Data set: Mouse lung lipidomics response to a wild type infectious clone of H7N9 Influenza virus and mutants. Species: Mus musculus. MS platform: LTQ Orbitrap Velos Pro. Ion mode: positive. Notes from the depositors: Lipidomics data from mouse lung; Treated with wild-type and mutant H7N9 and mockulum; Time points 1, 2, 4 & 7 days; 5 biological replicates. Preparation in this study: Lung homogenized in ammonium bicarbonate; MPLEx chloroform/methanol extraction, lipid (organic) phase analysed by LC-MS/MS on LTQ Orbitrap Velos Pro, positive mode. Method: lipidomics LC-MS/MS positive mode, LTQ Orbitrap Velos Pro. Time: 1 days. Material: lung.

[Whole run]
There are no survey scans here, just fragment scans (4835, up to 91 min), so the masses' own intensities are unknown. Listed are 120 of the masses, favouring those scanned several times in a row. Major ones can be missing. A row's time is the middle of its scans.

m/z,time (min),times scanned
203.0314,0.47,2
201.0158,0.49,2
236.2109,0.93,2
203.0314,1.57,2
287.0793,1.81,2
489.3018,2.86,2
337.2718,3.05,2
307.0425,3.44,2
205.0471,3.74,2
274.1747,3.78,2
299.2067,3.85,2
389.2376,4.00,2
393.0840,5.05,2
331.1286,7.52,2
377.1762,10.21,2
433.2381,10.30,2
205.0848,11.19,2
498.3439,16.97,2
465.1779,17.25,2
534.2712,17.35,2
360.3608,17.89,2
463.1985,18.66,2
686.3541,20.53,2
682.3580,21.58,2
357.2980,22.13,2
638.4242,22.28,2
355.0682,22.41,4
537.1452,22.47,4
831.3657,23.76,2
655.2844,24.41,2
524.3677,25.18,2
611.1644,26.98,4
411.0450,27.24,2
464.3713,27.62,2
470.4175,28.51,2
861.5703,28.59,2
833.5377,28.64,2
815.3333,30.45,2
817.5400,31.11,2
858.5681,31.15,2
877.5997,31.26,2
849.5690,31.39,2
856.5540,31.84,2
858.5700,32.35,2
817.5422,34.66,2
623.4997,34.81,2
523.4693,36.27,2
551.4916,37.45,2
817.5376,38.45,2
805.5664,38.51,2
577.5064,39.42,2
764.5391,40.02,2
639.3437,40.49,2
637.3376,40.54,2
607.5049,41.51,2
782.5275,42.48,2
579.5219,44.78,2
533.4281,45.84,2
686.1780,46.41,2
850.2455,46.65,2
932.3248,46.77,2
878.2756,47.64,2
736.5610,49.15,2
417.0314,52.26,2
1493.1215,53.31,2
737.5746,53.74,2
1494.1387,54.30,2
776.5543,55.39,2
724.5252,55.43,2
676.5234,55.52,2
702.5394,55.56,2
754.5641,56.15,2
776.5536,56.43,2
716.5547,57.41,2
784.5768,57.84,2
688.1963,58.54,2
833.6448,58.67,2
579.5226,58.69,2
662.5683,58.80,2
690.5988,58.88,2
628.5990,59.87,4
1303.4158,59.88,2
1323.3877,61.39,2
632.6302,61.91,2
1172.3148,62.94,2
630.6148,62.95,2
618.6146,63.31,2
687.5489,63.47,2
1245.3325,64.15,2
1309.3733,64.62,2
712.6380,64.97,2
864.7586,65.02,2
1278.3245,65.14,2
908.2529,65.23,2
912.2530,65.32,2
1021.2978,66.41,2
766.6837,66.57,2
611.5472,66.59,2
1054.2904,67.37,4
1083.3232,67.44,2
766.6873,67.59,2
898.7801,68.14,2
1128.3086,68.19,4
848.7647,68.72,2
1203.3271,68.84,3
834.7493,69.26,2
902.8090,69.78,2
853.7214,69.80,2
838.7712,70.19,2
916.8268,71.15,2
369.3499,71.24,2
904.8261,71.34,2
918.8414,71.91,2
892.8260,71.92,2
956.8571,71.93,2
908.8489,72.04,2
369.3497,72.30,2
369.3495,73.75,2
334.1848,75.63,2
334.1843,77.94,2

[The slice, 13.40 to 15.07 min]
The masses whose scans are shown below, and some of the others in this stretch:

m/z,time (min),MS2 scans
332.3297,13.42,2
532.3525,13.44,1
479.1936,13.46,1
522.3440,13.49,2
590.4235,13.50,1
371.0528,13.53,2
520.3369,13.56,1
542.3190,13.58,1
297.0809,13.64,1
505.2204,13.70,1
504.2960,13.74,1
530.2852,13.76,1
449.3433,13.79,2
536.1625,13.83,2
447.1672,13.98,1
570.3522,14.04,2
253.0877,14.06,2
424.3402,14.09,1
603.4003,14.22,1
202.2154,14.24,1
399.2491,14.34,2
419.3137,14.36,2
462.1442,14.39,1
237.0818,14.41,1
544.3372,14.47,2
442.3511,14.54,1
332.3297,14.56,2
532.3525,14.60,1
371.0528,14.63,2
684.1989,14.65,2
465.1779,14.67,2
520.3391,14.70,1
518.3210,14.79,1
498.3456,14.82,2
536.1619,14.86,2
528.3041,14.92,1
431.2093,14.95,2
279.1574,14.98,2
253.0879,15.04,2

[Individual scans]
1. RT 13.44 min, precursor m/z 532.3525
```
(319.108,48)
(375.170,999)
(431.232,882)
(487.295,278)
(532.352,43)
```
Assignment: Precursor loses C2H7N to 487.295. Candidate ion formulas, none certain: C31H51NO4P+ 0.13.

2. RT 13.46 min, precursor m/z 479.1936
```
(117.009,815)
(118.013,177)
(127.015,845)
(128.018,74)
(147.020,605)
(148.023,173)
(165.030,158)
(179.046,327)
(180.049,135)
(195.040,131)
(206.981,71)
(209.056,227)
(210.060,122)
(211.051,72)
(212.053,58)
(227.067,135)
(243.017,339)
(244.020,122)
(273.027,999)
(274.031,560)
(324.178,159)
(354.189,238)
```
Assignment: Tentative composition C21H37O8P2+. A better scan would help confirm this. Confidence 0.73.
Peaks:
273.027 = C7H15O7P2+
243.017 = C6H13O6P2+
211.051 = C10H12O3P+
209.056 = C7H14O5P+
206.981 = C2H9O7P2+
195.040 = C6H12O5P+
179.046 = C6H12O4P+
165.030 = C5H10O4P+
147.020 = C5H8O3P+
127.015 = C2H8O4P+

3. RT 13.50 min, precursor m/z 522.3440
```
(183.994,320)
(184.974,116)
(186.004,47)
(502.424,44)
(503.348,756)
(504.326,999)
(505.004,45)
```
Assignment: Tentative composition C26H51NO7P+. The selected precursor is its M+2 isotope peak.

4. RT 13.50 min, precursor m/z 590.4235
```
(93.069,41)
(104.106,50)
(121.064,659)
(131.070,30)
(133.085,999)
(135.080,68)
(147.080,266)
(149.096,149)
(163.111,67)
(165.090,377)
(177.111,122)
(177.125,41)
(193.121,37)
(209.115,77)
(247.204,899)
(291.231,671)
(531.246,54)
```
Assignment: Tentatively CCCCCCCCCc1ccc(OCCOCCOCCOCCOCCOCCOCCOCCO)cc1 or a related isomer (C31H56O9, [M+NH4]+). Confidence 0.52.
Peaks:
291.231 = C19H31O2+
247.204 = C17H27O+
209.115 = C12H17O3+
165.090 = C10H13O2+
163.111 = C11H15O+
149.096 = C10H13O+
147.080 = C10H11O+
135.080 = C9H11O+
121.064 = C8H9O+
93.069 = C7H9+
Chance of each structure for C31H56O9 [M+NH4]+:
CCCCCCCCCc1ccc(OCCOCCOCCOCCOCCOCCOCCOCCO)cc1, p=0.25
CCCCCCC(C)(C)c1ccc(OCCOCCOCCOCCOCCOCCOCCOCCO)cc1, p=0.08
CCCCC(CCCC)c1ccc(OCCOCCOCCOCCOCCOCCOCCOCCO)cc1, p=0.04
CCC(C)CCC(CC)c1ccc(OCCOCCOCCOCCOCCOCCOCCOCCO)cc1, p=0.04
not listed, p=0.59

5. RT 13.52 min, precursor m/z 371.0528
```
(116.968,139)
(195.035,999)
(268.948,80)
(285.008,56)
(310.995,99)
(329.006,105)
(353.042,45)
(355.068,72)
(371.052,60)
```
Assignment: Reads as metal adduct ion. A better scan would help confirm this. Confidence 0.76.

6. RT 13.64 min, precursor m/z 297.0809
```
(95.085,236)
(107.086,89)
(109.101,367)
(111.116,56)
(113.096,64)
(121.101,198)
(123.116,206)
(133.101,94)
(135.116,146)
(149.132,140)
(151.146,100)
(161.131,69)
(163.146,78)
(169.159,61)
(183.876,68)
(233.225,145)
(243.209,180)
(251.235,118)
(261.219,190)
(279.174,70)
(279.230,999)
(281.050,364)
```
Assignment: By mass alone: 107.086 C8H11+, 95.085 C7H11+.

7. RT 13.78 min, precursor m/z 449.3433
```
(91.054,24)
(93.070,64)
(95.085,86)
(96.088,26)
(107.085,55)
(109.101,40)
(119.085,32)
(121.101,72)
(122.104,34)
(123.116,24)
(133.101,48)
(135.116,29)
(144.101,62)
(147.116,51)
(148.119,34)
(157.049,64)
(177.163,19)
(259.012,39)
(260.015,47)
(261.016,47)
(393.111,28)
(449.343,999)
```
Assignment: By mass alone: 157.049 C7H9O4+, 147.116 C11H15+, 144.101 C7H14NO2+, 135.116 C10H15+, 133.101 C10H13+, 123.116 C9H15+, 121.101 C9H13+, 119.085 C9H11+, 109.101 C8H13+, 107.085 C8H11+, 95.085 C7H11+, 93.070 C7H9+, 91.054 C7H7+. Often a marker: 91.054 (benzyl or tropylium); isomers are possible.

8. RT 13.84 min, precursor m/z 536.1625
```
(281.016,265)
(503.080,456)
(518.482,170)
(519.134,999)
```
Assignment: Reads as siloxane background ion. A better scan would help confirm this. Confidence 0.93.

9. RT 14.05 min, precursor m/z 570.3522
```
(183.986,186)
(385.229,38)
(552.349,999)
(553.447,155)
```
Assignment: The ion is C30H53NO7P+. A better scan would help confirm this.

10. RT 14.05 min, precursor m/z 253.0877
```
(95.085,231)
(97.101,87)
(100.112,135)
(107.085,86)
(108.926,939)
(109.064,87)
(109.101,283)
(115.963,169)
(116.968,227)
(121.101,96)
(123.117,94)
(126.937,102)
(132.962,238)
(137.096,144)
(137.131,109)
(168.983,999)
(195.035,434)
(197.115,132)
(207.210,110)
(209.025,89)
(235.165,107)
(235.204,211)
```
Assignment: By mass alone: 137.096 C9H13O+, 123.117 C9H15+, 121.101 C9H13+, 109.101 C8H13+, 109.064 C7H9O+, 107.085 C8H11+, 97.101 C7H13+, 95.085 C7H11+.

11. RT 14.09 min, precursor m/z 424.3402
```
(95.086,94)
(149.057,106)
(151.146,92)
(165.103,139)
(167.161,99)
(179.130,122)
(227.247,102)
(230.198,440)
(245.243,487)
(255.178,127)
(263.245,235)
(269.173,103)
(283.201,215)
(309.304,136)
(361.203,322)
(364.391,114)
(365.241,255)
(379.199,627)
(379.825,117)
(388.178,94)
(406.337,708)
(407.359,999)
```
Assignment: By mass alone: 95.086 C7H11+.

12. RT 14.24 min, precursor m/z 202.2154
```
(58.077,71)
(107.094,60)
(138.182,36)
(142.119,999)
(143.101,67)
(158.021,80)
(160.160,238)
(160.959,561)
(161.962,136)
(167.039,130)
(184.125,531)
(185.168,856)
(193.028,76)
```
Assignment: Tentative composition C12H28NO+. Some main peaks are unassigned, so the spectrum may be mixed.

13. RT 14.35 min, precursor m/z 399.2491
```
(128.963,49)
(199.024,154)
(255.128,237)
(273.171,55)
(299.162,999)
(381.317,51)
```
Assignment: Likely Tri(butoxyethyl)phosphate, CCCCOCCOP(=O)(OCCOCCCC)OCCOCCCC (C18H39O7P, [M+H]+). Confidence 0.85. Likely class: Organic phosphoric acids and derivatives. A better scan would help confirm this.
Peaks:
299.162 = C12H28O6P+ from *OP(=O)(OCCOCCCC)OCCOCCCC
Chance of each structure for C18H39O7P [M+H]+:
Tri(butoxyethyl)phosphate, CCCCOCCOP(=O)(OCCOCCCC)OCCOCCCC, p=0.85
not listed, p=0.15

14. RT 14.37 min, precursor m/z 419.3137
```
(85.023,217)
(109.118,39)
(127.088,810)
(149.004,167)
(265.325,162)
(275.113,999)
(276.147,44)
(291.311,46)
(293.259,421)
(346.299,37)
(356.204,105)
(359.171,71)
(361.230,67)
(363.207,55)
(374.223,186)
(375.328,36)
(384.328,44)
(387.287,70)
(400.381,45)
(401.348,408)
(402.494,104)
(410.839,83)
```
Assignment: Tentative composition C26H43O4+. A better scan would help confirm this. Some main peaks are unassigned, so the spectrum may be mixed.

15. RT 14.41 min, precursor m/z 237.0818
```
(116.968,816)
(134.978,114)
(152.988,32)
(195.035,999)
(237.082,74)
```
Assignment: Reads as inorganic or metal-containing ion. Confidence 0.93.

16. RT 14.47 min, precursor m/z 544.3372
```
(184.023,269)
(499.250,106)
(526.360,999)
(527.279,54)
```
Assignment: Tentative composition C28H51NO7P+. A better scan would help confirm this. Some main peaks are unassigned, so the spectrum may be mixed.

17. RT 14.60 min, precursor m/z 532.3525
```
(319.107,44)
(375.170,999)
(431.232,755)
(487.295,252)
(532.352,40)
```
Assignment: Precursor loses C2H7N to 487.295. Candidate ion formulas, none certain: C31H51NO4P+ 0.14.

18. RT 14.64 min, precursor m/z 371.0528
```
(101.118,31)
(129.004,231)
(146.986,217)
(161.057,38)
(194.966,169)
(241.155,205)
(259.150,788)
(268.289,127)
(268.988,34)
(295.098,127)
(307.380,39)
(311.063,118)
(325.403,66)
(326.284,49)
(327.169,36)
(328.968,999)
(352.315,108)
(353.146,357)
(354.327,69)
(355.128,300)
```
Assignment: Reads as metal adduct ion. A better scan would help confirm this. Confidence 0.76.

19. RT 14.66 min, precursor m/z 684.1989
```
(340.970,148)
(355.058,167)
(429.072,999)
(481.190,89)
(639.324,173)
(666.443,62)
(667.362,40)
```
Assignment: Reads as siloxane background ion. A better scan would help confirm this. Confidence 0.93.

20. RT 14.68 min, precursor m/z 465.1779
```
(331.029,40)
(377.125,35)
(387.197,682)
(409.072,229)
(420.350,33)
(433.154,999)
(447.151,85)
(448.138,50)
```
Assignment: Precursor loses CH4O to 433.154. Candidate ion formulas, none certain: C29H25N2O4+ 0.34.

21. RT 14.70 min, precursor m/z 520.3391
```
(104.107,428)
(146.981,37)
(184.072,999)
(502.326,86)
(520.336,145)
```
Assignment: Likely formula C26H50NO7P ([M+H]+, ion C26H51NO7P+). Confidence 0.97. Likely class: Glycerophospholipids.
Peaks:
520.336 = precursor
502.326 = C26H49NO6P+ loss of H2O
184.072 = C5H15NO4P+
104.107 = C5H14NO+

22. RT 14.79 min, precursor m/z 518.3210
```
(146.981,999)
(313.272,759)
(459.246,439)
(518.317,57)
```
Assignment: Likely formula C24H50NO7P ([M+Na]+, ion C24H50NNaO7P+). Confidence 1.00. Likely class: Glycerophospholipids.
Peaks:
518.317 = precursor
459.246 = C21H41NaO7P+ loss of C3H9N
313.272 = C19H37O3+
146.981 = C2H5NaO4P+

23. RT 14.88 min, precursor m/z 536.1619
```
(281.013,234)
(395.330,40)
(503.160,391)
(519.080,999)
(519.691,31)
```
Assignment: Reads as siloxane background ion. A better scan would help confirm this. Confidence 0.93.

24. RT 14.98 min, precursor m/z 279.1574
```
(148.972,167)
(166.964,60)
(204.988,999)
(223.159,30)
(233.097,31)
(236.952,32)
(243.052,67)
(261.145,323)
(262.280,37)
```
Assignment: The ion is C16H23O4+. A better scan would help confirm this. Some main peaks are unassigned, so the spectrum may be mixed.

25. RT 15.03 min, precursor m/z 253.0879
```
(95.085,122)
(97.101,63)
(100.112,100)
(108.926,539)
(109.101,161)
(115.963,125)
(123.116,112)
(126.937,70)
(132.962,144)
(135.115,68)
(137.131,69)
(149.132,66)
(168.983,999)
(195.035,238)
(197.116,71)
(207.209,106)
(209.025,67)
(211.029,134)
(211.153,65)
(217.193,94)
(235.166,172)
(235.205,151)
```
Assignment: By mass alone: 149.132 C11H17+, 123.116 C9H15+, 109.101 C8H13+, 97.101 C7H13+, 95.085 C7H11+.

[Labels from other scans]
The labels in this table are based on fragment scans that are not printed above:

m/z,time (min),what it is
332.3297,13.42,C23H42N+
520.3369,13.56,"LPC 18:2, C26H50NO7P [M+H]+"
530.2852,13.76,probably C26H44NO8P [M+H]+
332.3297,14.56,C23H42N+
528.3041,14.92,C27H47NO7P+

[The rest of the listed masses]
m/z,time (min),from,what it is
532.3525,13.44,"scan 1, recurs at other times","unknown (perhaps background, or a peak's tail)"
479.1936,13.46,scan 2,tentatively C21H37O8P2+
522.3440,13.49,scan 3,perhaps an isotope peak of C26H51NO7P+
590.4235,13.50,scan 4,"tentatively CCCCCCCCCc1ccc(OCCOCCOCCOCCOCCOCCOCCOCCO)cc1 or an isomer, C31H56O9 [M+NH4]+, usually a lab contaminant"
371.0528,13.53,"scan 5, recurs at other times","probably a metal adduct ion (perhaps background, or a peak's tail)"
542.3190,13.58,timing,probably [M+Na]+ of the molecule that gives 520.3369 (LPC 18:2)
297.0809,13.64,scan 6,unknown
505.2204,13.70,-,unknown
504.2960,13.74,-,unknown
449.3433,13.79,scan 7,unknown
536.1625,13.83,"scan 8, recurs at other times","probably a siloxane background ion (perhaps background, or a peak's tail)"
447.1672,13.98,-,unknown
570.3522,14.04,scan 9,probably C30H53NO7P+
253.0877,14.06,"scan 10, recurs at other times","unknown (perhaps background, or a peak's tail)"
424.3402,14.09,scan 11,unknown
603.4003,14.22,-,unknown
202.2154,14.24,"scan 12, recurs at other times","tentatively C12H28NO+ (the spectrum may be mixed) (perhaps background, or a peak's tail)"
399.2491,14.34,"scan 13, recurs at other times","likely Tri(butoxyethyl)phosphate, C18H39O7P [M+H]+, usually a lab contaminant (perhaps background, or a peak's tail)"
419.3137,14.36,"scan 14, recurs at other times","tentatively C26H43O4+ (the spectrum may be mixed) (perhaps background, or a peak's tail)"
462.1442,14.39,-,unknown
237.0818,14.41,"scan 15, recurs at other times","probably an inorganic or metal-containing ion (perhaps background, or a peak's tail)"
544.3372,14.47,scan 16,tentatively C28H51NO7P+ (the spectrum may be mixed)
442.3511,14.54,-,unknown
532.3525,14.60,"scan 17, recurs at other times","unknown (perhaps background, or a peak's tail)"
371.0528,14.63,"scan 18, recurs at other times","probably a metal adduct ion (perhaps background, or a peak's tail)"
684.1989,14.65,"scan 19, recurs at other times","probably a siloxane background ion (perhaps background, or a peak's tail)"
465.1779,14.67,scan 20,unknown
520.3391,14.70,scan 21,probably C26H50NO7P [M+H]+
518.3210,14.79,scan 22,probably C24H50NO7P [M+Na]+
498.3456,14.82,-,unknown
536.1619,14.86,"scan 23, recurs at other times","probably a siloxane background ion (perhaps background, or a peak's tail)"
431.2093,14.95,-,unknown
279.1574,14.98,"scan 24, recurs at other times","probably C16H23O4+ (the spectrum may be mixed) (perhaps background, or a peak's tail)"
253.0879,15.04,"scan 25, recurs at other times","unknown (perhaps background, or a peak's tail)"

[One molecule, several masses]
- At 13.56 min, 2 masses probably come from one molecule, LPC 18:2 (C26H50NO7P): 520.3369 [M+H]+ and 542.3190 [M+Na]+.